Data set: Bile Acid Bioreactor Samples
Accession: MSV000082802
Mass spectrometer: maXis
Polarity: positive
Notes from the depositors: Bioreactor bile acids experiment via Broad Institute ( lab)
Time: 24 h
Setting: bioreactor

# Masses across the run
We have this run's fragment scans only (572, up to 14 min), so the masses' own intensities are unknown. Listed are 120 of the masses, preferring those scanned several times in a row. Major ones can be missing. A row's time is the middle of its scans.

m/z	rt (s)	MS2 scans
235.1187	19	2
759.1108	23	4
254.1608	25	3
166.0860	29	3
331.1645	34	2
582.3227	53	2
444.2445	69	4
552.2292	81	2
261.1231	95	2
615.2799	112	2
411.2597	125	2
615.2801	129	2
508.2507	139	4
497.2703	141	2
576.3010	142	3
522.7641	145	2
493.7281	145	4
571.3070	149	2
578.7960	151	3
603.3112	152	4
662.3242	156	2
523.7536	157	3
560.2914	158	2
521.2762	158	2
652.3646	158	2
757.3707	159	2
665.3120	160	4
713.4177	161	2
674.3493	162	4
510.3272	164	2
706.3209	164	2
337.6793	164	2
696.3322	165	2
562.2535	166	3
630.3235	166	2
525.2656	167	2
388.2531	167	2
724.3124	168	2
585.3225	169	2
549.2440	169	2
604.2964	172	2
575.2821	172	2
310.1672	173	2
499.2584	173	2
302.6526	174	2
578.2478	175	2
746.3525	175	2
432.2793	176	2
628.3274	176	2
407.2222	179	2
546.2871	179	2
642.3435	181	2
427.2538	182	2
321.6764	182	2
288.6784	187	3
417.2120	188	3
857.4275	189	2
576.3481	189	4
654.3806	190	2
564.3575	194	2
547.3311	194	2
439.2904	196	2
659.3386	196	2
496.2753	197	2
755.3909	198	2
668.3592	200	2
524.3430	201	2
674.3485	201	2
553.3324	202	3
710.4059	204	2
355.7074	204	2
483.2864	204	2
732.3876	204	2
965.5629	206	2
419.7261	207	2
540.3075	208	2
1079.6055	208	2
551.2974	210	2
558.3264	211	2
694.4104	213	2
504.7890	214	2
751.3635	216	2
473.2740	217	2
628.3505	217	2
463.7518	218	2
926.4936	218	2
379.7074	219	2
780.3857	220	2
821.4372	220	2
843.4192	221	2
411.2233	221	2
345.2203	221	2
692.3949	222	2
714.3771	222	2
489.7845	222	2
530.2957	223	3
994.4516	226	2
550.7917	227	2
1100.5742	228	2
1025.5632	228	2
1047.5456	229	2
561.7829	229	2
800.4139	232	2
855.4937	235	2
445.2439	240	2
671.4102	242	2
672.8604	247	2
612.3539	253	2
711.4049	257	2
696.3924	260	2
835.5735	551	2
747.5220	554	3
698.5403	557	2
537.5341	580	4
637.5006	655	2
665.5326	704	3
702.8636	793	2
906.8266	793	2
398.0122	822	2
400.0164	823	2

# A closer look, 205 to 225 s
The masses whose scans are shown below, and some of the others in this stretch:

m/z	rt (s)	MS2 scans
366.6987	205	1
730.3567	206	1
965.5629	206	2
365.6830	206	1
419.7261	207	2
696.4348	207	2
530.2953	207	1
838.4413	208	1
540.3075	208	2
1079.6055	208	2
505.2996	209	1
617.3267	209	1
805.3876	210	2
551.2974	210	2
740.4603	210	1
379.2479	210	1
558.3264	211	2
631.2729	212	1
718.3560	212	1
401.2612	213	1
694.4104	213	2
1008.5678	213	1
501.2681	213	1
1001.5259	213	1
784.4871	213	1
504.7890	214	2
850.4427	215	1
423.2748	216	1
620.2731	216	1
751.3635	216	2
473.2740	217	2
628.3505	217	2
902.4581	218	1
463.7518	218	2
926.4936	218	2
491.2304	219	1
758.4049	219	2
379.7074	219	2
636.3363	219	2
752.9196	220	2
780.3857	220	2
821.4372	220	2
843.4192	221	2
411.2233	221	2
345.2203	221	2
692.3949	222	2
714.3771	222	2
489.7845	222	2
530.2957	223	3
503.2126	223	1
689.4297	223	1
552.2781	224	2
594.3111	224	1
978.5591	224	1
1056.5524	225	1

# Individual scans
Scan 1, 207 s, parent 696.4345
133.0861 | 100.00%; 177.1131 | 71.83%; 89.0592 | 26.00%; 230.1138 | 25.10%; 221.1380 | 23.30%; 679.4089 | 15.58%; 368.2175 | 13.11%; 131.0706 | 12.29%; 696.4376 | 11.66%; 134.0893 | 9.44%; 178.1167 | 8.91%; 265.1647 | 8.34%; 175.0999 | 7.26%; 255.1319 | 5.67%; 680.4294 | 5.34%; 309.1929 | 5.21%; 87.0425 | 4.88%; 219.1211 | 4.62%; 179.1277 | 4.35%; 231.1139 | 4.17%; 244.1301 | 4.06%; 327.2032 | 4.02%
Likely HO-PEG15-OH, OCCOCCOCCOCCOCCOCCOCCOCCOCCOCCOCCOCCOCCOCCOCCO (C30H62O16, [M+NH4]+). (p = 0.71). Likely class: Organooxygen compounds.
Fragment ions: 87.0425 C4H7O2+; 89.0592 C4H9O2+ (piece *CCOCCO); 131.0706 C6H11O3+; 133.0861 C6H13O3+ (piece *CCOCCOCCO); 177.1131 C8H17O4+ (piece *CCOCCOCCOCCO); 179.1277 C8H19O4+ (piece *CCOCCOCCOCCO); 219.1211 C10H19O5+; 221.1380 C10H21O5+ (piece *CCOCCOCCOCCOCCO); 231.1139 C18H15+; 265.1647 C12H25O6+ (piece *CCOCCOCCOCCOCCOCCO); 327.2032 C14H31O8+ (piece *OCCOCCOCCOCCOCCOCCOCCO); 679.4089 C30H63O16+ loss of NH3; 696.4376 C30H66NO16+ (precursor)
Possible structures for C30H62O16 [M+NH4]+ (probability): HO-PEG15-OH, OCCOCCOCCOCCOCCOCCOCCOCCOCCOCCOCCOCCOCCOCCOCCO 0.71; none of these 0.29

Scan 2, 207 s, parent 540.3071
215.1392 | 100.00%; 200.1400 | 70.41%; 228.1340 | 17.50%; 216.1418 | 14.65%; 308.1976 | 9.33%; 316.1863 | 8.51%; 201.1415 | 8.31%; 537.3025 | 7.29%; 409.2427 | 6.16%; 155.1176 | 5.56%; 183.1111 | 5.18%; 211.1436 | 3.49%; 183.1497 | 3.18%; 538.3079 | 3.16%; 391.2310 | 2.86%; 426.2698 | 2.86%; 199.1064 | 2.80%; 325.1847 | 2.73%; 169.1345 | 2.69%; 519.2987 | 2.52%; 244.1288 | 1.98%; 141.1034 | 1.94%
Tentative formulas, best first: C27H46N3O6S+, score 0.13.

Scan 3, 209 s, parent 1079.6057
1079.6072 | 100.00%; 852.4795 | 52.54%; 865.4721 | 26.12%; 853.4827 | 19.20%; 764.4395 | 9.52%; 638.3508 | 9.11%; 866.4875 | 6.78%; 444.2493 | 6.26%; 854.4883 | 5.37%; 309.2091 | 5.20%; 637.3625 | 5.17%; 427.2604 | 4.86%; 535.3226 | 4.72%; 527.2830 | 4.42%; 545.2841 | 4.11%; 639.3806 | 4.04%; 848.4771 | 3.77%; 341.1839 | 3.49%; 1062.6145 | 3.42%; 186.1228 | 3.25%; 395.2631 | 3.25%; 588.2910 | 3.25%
Ion formula probably C49H83N12O15+. This scan alone may not settle the call. (p = 0.72)

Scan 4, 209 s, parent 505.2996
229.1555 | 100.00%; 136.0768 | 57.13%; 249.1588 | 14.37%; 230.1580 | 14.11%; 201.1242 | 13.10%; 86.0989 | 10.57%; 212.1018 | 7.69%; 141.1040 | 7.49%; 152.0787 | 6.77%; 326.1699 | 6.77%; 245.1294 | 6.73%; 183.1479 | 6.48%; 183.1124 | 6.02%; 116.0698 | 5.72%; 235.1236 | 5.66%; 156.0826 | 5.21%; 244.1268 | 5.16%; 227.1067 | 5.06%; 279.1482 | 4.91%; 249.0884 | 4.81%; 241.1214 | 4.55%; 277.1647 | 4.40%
[M+H]+ of C26H40N4O6; a weak lead is CCC(C)C(NC(=O)C1CCCN1C(=O)C(NC(=O)C(N)Cc1ccc(O)cc1)C(C)CC)C(=O)O or something close to it. This scan alone may not settle the call. (p = 0.52).
Fragment ions: 116.0698 C5H10NO2+; 136.0768 C8H10NO+; 141.1040 C7H13N2O+; 156.0826 C11H10N+; 183.1124 C9H15N2O2+; 183.1479 C10H19N2O+; 201.1242 C9H17N2O3+; 212.1018 C9H14N3O3+; 227.1067 C15H15O2+; 229.1555 C11H21N2O3+; 235.1236 C16H15N2+; 241.1214 C16H17O2+; 244.1268 C10H18N3O4+; 249.1588 C14H21N2O2+; 279.1482 C13H19N4O3+; 326.1699 C15H24N3O5+
Possible structures for C26H40N4O6 [M+H]+ (probability): CCC(C)C(NC(=O)C1CCCN1C(=O)C(NC(=O)C(N)Cc1ccc(O)cc1)C(C)CC)C(=O)O 0.31; CCC(C)C(NC(=O)C1CCCN1C(=O)C(CC(C)C)NC(=O)C(N)Cc1ccc(O)cc1)C(=O)O (in silico) 0.03; none of these 0.66

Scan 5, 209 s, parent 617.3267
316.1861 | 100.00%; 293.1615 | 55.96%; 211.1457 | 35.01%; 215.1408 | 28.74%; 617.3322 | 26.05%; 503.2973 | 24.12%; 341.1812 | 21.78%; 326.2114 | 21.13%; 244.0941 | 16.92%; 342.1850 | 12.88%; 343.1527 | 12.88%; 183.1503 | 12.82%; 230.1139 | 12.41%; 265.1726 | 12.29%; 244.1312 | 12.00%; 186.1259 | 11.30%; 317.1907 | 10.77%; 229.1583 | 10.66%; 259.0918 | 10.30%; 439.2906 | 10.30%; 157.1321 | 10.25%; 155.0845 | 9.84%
C30H45N6O8+; most likely C30H44N6O8 as [M+H]+. No structure assigned. (p = 0.86). Likely class: Polypeptides. This scan alone may not settle the call.
Fragment ions: 155.0845 C12H11+; 183.1503 C10H19N2O+; 186.1259 C13H16N+; 229.1583 C16H21O+; 230.1139 C9H16N3O4+; 326.2114 C21H28NO2+; 617.3322 C30H45N6O8+ (precursor)
Possible structures for C30H44N6O8 [M+H]+ (probability): CCC(C)C(NC(=O)C1CCCN1C(=O)C(Cc1ccccc1)NC(=O)C1CCCN1C(=O)CN)C(=O)NC(CO)C(=O)O (in silico) 0.07; CC(C)CC(NC(=O)C1CCCN1C(=O)C(Cc1ccccc1)NC(=O)C1CCCN1C(=O)CN)C(=O)NC(CO)C(=O)O (in silico) 0.03; none of these 0.90

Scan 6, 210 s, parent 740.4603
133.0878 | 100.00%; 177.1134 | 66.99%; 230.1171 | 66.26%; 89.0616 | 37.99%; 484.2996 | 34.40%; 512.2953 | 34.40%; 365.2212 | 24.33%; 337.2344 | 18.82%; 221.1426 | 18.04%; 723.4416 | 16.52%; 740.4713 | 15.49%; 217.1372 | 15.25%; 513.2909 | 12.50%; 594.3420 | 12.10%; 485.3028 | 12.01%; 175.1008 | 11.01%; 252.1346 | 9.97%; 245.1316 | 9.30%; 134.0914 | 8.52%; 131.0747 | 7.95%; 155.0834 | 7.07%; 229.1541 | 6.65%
Ion formula probably C32H70NO17+. (p = 0.81).
Fragment ions: 89.0616 C4H9O2+; 177.1134 C8H17O4+; 230.1171 C14H16NO2+; 245.1316 C19H17+; 337.2344 C20H33O4+; 723.4416 C32H67O17+ loss of NH3; 740.4713 C32H70NO17+ (precursor)

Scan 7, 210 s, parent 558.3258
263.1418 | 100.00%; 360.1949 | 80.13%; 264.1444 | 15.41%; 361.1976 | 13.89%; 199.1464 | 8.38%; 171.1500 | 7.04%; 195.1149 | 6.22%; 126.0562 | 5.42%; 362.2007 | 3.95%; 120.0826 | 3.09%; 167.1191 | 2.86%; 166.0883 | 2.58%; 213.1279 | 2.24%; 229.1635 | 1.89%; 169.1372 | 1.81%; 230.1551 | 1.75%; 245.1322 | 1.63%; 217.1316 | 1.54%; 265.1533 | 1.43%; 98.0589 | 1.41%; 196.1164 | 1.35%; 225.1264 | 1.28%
Likely CC(C)C(N)C(=O)NC(C(=O)N1CCCC1C(=O)N1CCCC1C(=O)NC(Cc1ccccc1)C(=O)O)C(C)C or a close isomer (C29H43N5O6, [M+H]+). (p = 0.78). Likely class: Polypeptides.
Fragment ions: 126.0562 C6H8NO2+; 171.1500 C9H19N2O+; 199.1464 C15H19+; 360.1949 C19H26N3O4+

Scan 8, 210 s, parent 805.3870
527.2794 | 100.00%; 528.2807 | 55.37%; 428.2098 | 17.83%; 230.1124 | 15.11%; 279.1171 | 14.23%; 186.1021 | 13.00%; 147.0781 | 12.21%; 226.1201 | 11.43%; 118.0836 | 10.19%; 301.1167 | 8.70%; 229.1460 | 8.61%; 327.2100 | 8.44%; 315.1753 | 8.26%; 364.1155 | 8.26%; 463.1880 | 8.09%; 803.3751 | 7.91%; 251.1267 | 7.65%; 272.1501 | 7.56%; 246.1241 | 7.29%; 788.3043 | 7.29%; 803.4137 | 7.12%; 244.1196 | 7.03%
C37H57N8O10S+; most likely C37H56N8O10S as [M+H]+. No structure assigned. This scan alone may not settle the call. (p = 0.79).
Fragment ions: 147.0781 C5H11N2O3+; 186.1021 C11H12N3+
Possible structures for C37H56N8O10S [M+H]+ (probability): CSCCC(N)C(=O)NC(Cc1ccccc1)C(=O)N1CCCC1C(=O)N1CCCC1C(=O)NC(CCC(N)=O)C(=O)NC(CO)C(=O)NC(C(=O)O)C(C)C (in silico) 0.15; none of these 0.85

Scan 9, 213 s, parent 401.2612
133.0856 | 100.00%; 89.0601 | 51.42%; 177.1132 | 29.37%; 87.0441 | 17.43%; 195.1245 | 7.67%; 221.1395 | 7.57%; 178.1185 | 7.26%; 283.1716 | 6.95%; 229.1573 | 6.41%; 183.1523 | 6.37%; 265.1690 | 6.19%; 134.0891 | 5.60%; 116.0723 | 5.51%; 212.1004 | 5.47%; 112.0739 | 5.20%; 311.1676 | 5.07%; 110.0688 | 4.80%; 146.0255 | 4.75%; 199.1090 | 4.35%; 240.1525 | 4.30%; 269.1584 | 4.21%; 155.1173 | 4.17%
Low-mass fragments fit 116.0723 C5H10NO2+, 89.0601 C4H9O2+, 87.0441 C4H7O2+. Commonly read as 89.0601 (polyethylene glycol unit), though other structures fit.

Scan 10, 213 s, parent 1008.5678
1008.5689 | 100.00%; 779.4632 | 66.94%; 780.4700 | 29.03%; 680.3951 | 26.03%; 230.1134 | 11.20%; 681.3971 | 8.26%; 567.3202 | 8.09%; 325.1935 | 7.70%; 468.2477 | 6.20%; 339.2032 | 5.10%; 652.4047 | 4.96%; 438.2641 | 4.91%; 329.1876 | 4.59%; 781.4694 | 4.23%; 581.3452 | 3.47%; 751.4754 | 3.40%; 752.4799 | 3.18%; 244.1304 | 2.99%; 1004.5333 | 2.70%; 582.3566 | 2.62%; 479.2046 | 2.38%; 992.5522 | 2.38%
[M+H]+ of C46H77N11O14; a weak lead is CCC(C)C(NC(=O)C(CCC(=O)O)NC(=O)C(CC(C)C)NC(=O)C(CCC(N)=O)NC(=O)C1CCCN1C(=O)C(N)C(C)C)C(=O)NC(C(=O)N1CCCC1C(=O)NC(CC(N)=O)C(=O)O)C(C)C or something close to it. (p = 0.52).
Possible structures for C46H77N11O14 [M+H]+ (probability): CCC(C)C(NC(=O)C(CCC(=O)O)NC(=O)C(CC(C)C)NC(=O)C(CCC(N)=O)NC(=O)C1CCCN1C(=O)C(N)C(C)C)C(=O)NC(C(=O)N1CCCC1C(=O)NC(CC(N)=O)C(=O)O)C(C)C 0.41; none of these 0.59

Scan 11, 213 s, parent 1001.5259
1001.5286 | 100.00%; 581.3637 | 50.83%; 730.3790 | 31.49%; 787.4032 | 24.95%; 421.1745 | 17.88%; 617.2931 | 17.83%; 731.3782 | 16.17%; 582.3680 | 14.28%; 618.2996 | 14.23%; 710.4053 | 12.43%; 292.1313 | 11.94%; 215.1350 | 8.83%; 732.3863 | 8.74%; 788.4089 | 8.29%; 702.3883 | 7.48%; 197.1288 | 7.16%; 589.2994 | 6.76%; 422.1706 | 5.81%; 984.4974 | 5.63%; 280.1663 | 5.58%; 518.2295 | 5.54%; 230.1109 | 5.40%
[M+H]+ of C47H72N10O14; a weak lead is CC(C)CC(NC(=O)C(NC(=O)C1CCCN1C(=O)C(CCC(=O)O)NC(=O)C(CCC(N)=O)NC(=O)C(N)Cc1ccc(O)cc1)C(C)C)C(=O)NCC(=O)N1CCCC1C(=O)NC(C(=O)O)C(C)C or something close to it. (p = 0.51).
Fragment ions: 197.1288 C10H17N2O2+; 984.4974 C47H70N9O14+ loss of NH3; 1001.5286 C47H73N10O14+ (precursor)
Possible structures for C47H72N10O14 [M+H]+ (probability): CC(C)CC(NC(=O)C(NC(=O)C1CCCN1C(=O)C(CCC(=O)O)NC(=O)C(CCC(N)=O)NC(=O)C(N)Cc1ccc(O)cc1)C(C)C)C(=O)NCC(=O)N1CCCC1C(=O)NC(C(=O)O)C(C)C 0.43; none of these 0.57

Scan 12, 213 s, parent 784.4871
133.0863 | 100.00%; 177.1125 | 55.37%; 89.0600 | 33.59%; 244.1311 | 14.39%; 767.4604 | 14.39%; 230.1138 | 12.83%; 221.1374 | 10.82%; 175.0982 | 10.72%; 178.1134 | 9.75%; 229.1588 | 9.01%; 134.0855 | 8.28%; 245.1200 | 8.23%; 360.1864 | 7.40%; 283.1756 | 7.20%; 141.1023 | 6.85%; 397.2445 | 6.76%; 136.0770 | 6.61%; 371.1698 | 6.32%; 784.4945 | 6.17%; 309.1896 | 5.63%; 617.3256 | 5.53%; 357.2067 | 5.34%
Likely HO-PEG17-OH, OCCOCCOCCOCCOCCOCCOCCOCCOCCOCCOCCOCCOCCOCCOCCOCCOCCO (C34H70O18, [M+NH4]+). (p = 0.85).
Fragment ions: 89.0600 C4H9O2+ (piece *CCOCCO); 133.0863 C6H13O3+ (piece *CCOCCOCCO); 175.0982 C8H15O4+; 177.1125 C8H17O4+ (piece *CCOCCOCCOCCO); 221.1374 C10H21O5+ (piece *CCOCCOCCOCCOCCO); 229.1588 C16H21O+; 244.1311 C15H18NO2+; 283.1756 C12H27O7+ (piece *OCCOCCOCCOCCOCCOCCO); 309.1896 C14H29O7+ (piece *CCOCCOCCOCCOCCOCCOCCO); 357.2067 C22H29O4+; 360.1864 C13H30NO10+; 371.1698 C18H27O8+; 397.2445 C18H37O9+ (piece *CCOCCOCCOCCOCCOCCOCCOCCOCCO); 767.4604 C34H71O18+ loss of NH3; 784.4945 C34H74NO18+ (precursor)
Possible structures for C34H70O18 [M+NH4]+ (probability): HO-PEG17-OH, OCCOCCOCCOCCOCCOCCOCCOCCOCCOCCOCCOCCOCCOCCOCCOCCOCCO 0.85; none of these 0.15

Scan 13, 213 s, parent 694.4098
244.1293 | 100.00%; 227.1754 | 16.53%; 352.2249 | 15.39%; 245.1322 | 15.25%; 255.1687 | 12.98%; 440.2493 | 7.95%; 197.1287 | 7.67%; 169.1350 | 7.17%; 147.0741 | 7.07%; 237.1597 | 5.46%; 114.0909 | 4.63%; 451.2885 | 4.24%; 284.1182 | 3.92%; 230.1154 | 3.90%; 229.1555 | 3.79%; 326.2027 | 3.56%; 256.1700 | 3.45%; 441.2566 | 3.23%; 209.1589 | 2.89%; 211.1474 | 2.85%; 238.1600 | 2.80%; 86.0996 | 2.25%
C33H56N7O9+; most likely C33H55N7O9 as [M+H]+. No structure assigned. (p = 0.74).
Fragment ions: 114.0909 C6H12NO+; 169.1350 C9H17N2O+; 197.1287 C10H17N2O2+; 227.1754 C12H23N2O2+; 237.1597 C13H21N2O2+

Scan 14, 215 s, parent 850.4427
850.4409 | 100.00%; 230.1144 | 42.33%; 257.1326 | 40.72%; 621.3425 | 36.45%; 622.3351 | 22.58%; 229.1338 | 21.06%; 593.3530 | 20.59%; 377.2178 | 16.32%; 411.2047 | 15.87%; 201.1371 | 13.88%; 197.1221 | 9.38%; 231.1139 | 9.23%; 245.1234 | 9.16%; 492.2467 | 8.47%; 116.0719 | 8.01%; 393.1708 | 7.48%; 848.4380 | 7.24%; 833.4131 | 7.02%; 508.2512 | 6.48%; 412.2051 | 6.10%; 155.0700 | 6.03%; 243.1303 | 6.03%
Mass differences fit NH3 to 833.4131. Low-mass fragments fit 116.0719 C5H10NO2+.

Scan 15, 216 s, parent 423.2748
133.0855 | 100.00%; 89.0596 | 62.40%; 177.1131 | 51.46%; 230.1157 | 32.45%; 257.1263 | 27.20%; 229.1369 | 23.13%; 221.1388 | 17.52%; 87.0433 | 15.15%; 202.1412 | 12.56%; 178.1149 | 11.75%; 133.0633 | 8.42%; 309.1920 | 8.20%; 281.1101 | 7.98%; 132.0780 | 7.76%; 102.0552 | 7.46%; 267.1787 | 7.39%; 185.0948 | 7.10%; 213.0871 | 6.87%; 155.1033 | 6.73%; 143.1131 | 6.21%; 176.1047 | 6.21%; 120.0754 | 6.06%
Low-mass fragments fit 102.0552 C4H8NO2+, 89.0596 C4H9O2+, 87.0433 C4H7O2+. Commonly read as 89.0596 (polyethylene glycol unit), though other structures fit.

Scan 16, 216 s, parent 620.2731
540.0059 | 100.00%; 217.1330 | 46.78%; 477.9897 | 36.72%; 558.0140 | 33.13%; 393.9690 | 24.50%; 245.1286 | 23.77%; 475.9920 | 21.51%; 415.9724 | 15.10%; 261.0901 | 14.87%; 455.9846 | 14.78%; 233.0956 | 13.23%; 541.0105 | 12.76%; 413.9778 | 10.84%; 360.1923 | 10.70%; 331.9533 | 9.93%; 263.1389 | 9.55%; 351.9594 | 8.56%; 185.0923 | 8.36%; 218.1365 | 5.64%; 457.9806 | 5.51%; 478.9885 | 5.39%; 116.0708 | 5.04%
C29H42N5O8S+; most likely C29H41N5O8S as [M+H]+. No structure assigned. Some main peaks are unassigned, so the spectrum may be mixed.

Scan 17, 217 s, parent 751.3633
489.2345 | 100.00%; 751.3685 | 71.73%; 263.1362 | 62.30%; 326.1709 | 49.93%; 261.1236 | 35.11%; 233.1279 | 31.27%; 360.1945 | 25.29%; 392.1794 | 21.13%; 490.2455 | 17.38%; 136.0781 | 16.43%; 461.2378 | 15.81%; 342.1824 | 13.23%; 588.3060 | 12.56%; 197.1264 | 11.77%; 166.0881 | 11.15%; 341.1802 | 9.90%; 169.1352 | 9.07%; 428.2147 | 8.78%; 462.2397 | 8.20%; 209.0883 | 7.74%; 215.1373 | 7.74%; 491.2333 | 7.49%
Likely CC(C)C(NC(=O)C1CCCN1C(=O)C(N)Cc1ccc(O)cc1)C(=O)NC(CCC(=O)O)C(=O)N1CCCC1C(=O)NC(Cc1ccccc1)C(=O)O or a close isomer (C38H50N6O10, [M+H]+). (p = 0.76). Likely class: Carboxylic acids and derivatives.
Fragment ions: 166.0881 C9H12NO2+; 169.1352 C9H17N2O+; 209.0883 C5H13N4O5+; 233.1279 C13H17N2O2+; 261.1236 C14H17N2O3+; 326.1709 C15H24N3O5+; 751.3685 C38H51N6O10+ (precursor)

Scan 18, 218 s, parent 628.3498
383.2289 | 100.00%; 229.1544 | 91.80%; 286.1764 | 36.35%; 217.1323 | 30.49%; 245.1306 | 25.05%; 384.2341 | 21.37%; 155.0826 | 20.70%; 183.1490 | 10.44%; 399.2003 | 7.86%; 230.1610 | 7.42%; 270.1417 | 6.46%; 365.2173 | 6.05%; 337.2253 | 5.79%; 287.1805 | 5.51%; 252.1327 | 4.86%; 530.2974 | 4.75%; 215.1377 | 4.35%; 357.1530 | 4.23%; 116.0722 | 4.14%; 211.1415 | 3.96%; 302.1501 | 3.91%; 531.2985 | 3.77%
Ion formula probably C32H47N6O7+. What was isolated is the M+1 isotope of that ion. (p = 0.62)

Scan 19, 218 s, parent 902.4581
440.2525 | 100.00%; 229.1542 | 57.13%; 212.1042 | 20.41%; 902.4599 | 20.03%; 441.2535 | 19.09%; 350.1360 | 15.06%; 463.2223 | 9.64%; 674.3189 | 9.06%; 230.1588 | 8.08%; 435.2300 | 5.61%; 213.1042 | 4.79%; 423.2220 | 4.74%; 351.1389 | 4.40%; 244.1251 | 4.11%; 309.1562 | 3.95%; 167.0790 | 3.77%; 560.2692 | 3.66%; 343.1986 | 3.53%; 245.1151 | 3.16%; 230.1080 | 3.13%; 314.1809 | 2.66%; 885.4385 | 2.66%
[M+H]+ of C42H63N9O13; a weak lead is CCC(C)C(NC(=O)C1CCCN1C(=O)C(CC(N)=O)NC(=O)C1CCCN1C(=O)C(NC(=O)C(CC(=O)O)NC(=O)C(CO)NC(=O)C(N)Cc1ccccc1)C(C)CC)C(=O)O or something close to it. (p = 0.50).
Possible structures for C42H63N9O13 [M+H]+ (probability): CCC(C)C(NC(=O)C1CCCN1C(=O)C(CC(N)=O)NC(=O)C1CCCN1C(=O)C(NC(=O)C(CC(=O)O)NC(=O)C(CO)NC(=O)C(N)Cc1ccccc1)C(C)CC)C(=O)O 0.28; none of these 0.72

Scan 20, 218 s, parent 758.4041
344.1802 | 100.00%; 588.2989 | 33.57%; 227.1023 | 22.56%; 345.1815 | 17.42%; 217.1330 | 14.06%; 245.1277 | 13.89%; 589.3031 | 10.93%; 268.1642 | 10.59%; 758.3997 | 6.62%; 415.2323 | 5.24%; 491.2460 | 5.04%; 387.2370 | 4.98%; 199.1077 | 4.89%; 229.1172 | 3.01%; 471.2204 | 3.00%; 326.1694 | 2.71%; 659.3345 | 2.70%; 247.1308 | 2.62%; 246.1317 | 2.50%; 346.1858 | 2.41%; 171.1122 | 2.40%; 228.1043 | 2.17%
C37H56N7O10+; most likely C37H55N7O10 as [M+H]+. No structure assigned. (p = 0.88). Likely class: Carboxylic acids and derivatives.
Fragment ions: 199.1077 C9H15N2O3+; 217.1330 C13H17N2O+; 245.1277 C14H17N2O2+; 758.3997 C37H56N7O10+ (precursor)
Possible structures for C37H55N7O10 [M+H]+ (probability): CC(NC(=O)C(N)C(C)C)C(=O)N1CCCC1C(=O)NC(Cc1ccccc1)C(=O)N1CCCC1C(=O)NC(CCC(=O)O)C(=O)NC(C(=O)O)C(C)C (in silico) 0.22; none of these 0.78

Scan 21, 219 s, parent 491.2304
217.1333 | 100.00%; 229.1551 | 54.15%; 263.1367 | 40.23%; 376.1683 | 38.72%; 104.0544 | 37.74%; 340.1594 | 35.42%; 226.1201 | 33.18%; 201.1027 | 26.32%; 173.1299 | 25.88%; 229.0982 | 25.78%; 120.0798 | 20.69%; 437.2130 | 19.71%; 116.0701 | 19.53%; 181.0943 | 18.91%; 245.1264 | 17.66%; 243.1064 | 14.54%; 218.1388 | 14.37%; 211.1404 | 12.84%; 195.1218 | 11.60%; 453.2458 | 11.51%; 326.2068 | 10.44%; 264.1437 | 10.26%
Ion formula probably C24H35N4O5S+. (p = 0.56).
Fragment ions: 104.0544 C4H10NS+; 116.0701 C5H10NO2+; 120.0798 C8H10N+; 173.1299 C8H17N2O2+; 201.1027 C12H13N2O+; 211.1404 C6H19N4O4+; 217.1333 C13H17N2O+; 229.1551 C11H21N2O3+; 264.1437 C15H22NOS+; 340.1594 C17H26NO4S+

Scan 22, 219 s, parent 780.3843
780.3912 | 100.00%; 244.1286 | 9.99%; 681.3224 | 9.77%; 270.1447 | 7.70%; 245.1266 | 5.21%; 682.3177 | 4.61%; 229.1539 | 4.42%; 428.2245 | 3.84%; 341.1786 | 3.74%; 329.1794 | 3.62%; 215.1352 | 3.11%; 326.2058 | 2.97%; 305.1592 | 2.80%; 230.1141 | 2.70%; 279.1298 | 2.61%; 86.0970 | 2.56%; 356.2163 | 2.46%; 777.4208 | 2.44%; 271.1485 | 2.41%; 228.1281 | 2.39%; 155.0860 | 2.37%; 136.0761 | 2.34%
Appears at about the same time as scan 20, and together they fit one molecule, C37H55N7O10, as [M+H]+ there and [M+Na]+ here. The ion is then C37H55N7NaO10+.
Fragment ions: 86.0970 C5H12N+; 136.0761 C8H10NO+; 155.0860 C12H11+; 228.1281 C5H18N5O5+; 780.3912 C37H55N7NaO10+ (precursor)

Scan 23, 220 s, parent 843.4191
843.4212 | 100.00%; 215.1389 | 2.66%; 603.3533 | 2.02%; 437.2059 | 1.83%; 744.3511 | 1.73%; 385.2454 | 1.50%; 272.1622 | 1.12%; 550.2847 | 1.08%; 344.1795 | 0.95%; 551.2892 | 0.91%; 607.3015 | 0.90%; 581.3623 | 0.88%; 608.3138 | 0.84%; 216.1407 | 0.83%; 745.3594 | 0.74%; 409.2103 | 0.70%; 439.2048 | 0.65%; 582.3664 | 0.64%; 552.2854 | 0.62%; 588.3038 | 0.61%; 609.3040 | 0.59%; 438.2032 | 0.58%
C38H60N8NaO12+; most likely C38H60N8O12 as [M+Na]+. No structure assigned. This ion alone may not settle the call. (p = 0.87)

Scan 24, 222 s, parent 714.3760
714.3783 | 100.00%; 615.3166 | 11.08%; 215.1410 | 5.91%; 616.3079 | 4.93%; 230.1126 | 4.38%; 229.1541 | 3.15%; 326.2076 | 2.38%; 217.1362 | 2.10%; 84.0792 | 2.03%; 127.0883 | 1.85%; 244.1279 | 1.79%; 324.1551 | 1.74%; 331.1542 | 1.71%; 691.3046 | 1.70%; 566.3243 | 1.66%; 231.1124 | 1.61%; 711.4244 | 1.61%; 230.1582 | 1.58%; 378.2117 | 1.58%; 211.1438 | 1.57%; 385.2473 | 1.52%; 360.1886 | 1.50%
Low-mass fragments fit 127.0883 C6H11N2O+, 84.0792 C5H10N+. Commonly read as 84.0792 (lysine or pipecolate immonium), though other structures fit.

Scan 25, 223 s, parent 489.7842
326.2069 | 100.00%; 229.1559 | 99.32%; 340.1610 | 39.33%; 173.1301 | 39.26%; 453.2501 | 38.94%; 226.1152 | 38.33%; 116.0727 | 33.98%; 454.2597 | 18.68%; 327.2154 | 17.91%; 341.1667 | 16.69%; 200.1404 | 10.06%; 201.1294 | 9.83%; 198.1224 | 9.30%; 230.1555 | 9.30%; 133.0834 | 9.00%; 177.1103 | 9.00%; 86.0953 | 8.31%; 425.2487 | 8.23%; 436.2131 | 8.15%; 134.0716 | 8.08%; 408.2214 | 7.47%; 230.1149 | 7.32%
Low-mass fragments fit 86.0953 C5H12N+.

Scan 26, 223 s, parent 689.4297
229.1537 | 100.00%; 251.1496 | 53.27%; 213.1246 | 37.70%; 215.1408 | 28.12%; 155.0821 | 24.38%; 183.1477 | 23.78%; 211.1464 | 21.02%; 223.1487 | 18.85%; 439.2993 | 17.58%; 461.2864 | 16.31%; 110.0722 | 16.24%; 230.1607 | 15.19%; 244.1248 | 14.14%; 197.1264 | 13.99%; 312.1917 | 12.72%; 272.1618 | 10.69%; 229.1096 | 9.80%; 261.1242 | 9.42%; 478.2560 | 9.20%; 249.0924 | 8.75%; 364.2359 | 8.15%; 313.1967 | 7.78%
[M+H]+ of C34H56N8O7; a weak lead is CC(C)CC(N)C(=O)NC(Cc1cnc[nH]1)C(=O)NC(CC(C)C)C(=O)N1CCCC1C(=O)NC(CC(C)C)C(=O)N1CCCC1C(=O)O or something close to it. (p = 0.51).
Fragment ions: 110.0722 C5H8N3+; 155.0821 C7H11N2O2+; 213.1246 C10H17N2O3+; 230.1607 C9H20N5O2+; 244.1248 C5H18N5O6+; 478.2560 C24H36N3O7+

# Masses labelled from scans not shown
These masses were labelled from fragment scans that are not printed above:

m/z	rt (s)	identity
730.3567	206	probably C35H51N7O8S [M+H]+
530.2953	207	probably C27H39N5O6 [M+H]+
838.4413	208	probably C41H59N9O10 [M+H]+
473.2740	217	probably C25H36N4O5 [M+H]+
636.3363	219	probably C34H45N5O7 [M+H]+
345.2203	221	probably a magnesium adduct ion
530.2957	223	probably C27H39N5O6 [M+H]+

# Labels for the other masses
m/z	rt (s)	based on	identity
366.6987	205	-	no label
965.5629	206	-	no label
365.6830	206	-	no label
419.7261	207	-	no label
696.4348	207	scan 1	likely HO-PEG15-OH, C30H62O16 [M+NH4]+, usually a lab contaminant
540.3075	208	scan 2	no label
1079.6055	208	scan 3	tentatively C49H83N12O15+
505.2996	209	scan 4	tentatively CCC(C)C(NC(=O)C1CCCN1C(=O)C(NC(=O)C(N)Cc1ccc(O)cc1)C(C)CC)C(=O)O or an isomer, C26H40N4O6 [M+H]+
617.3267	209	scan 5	probably C30H44N6O8 [M+H]+
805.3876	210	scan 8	probably C37H56N8O10S [M+H]+
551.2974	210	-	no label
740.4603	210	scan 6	tentatively C32H70NO17+
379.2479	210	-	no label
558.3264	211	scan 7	likely CC(C)C(N)C(=O)NC(C(=O)N1CCCC1C(=O)N1CCCC1C(=O)NC(Cc1ccccc1)C(=O)O)C(C)C or an isomer, C29H43N5O6 [M+H]+
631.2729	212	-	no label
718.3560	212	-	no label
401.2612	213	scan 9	no label
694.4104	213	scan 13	probably C33H55N7O9 [M+H]+
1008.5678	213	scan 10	tentatively CCC(C)C(NC(=O)C(CCC(=O)O)NC(=O)C(CC(C)C)NC(=O)C(CCC(N)=O)NC(=O)C1CCCN1C(=O)C(N)C(C)C)C(=O)NC(C(=O)N1CCCC1C(=O)NC(CC(N)=O)C(=O)O)C(C)C or an isomer, C46H77N11O14 [M+H]+
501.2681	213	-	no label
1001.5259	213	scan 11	tentatively CC(C)CC(NC(=O)C(NC(=O)C1CCCN1C(=O)C(CCC(=O)O)NC(=O)C(CCC(N)=O)NC(=O)C(N)Cc1ccc(O)cc1)C(C)C)C(=O)NCC(=O)N1CCCC1C(=O)NC(C(=O)O)C(C)C or an isomer, C47H72N10O14 [M+H]+
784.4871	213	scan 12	likely HO-PEG17-OH, C34H70O18 [M+NH4]+, usually a lab contaminant
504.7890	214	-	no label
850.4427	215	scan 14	no label
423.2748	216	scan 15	no label
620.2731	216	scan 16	probably C29H41N5O8S [M+H]+ (the spectrum may be mixed)
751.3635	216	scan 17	likely CC(C)C(NC(=O)C1CCCN1C(=O)C(N)Cc1ccc(O)cc1)C(=O)NC(CCC(=O)O)C(=O)N1CCCC1C(=O)NC(Cc1ccccc1)C(=O)O or an isomer, C38H50N6O10 [M+H]+
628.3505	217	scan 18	perhaps an isotope peak of C32H47N6O7+
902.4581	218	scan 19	tentatively CCC(C)C(NC(=O)C1CCCN1C(=O)C(CC(N)=O)NC(=O)C1CCCN1C(=O)C(NC(=O)C(CC(=O)O)NC(=O)C(CO)NC(=O)C(N)Cc1ccccc1)C(C)CC)C(=O)O or an isomer, C42H63N9O13 [M+H]+
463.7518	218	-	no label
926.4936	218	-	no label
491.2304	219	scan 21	tentatively C24H35N4O5S+
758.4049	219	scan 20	probably C37H55N7O10 [M+H]+
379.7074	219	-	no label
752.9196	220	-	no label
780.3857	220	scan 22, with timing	probably [M+Na]+ of the molecule that gives 758.4049 (C37H55N7O10)
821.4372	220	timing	probably [M+H]+ of the molecule that gives 843.4192 (C38H60N8O12)
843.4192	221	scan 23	probably C38H60N8O12 [M+Na]+
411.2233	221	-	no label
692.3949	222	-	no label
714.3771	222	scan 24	no label
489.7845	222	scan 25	no label
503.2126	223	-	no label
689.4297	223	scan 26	tentatively CC(C)CC(N)C(=O)NC(Cc1cnc[nH]1)C(=O)NC(CC(C)C)C(=O)N1CCCC1C(=O)NC(CC(C)C)C(=O)N1CCCC1C(=O)O or an isomer, C34H56N8O7 [M+H]+
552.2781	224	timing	probably [M+Na]+ of the molecule that gives 530.2957 (C27H39N5O6)
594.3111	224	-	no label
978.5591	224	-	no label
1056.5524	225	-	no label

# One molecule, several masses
- At 219 s, 2 masses probably come from one molecule, C37H55N7O10: 758.4049 [M+H]+ and 780.3857 [M+Na]+.
- At 221 s, 2 masses probably come from one molecule, C38H60N8O12: 843.4192 [M+Na]+ and 821.4372 [M+H]+.
- At 223 s, 2 masses probably come from one molecule, C27H39N5O6: 530.2957 [M+H]+ and 552.2781 [M+Na]+.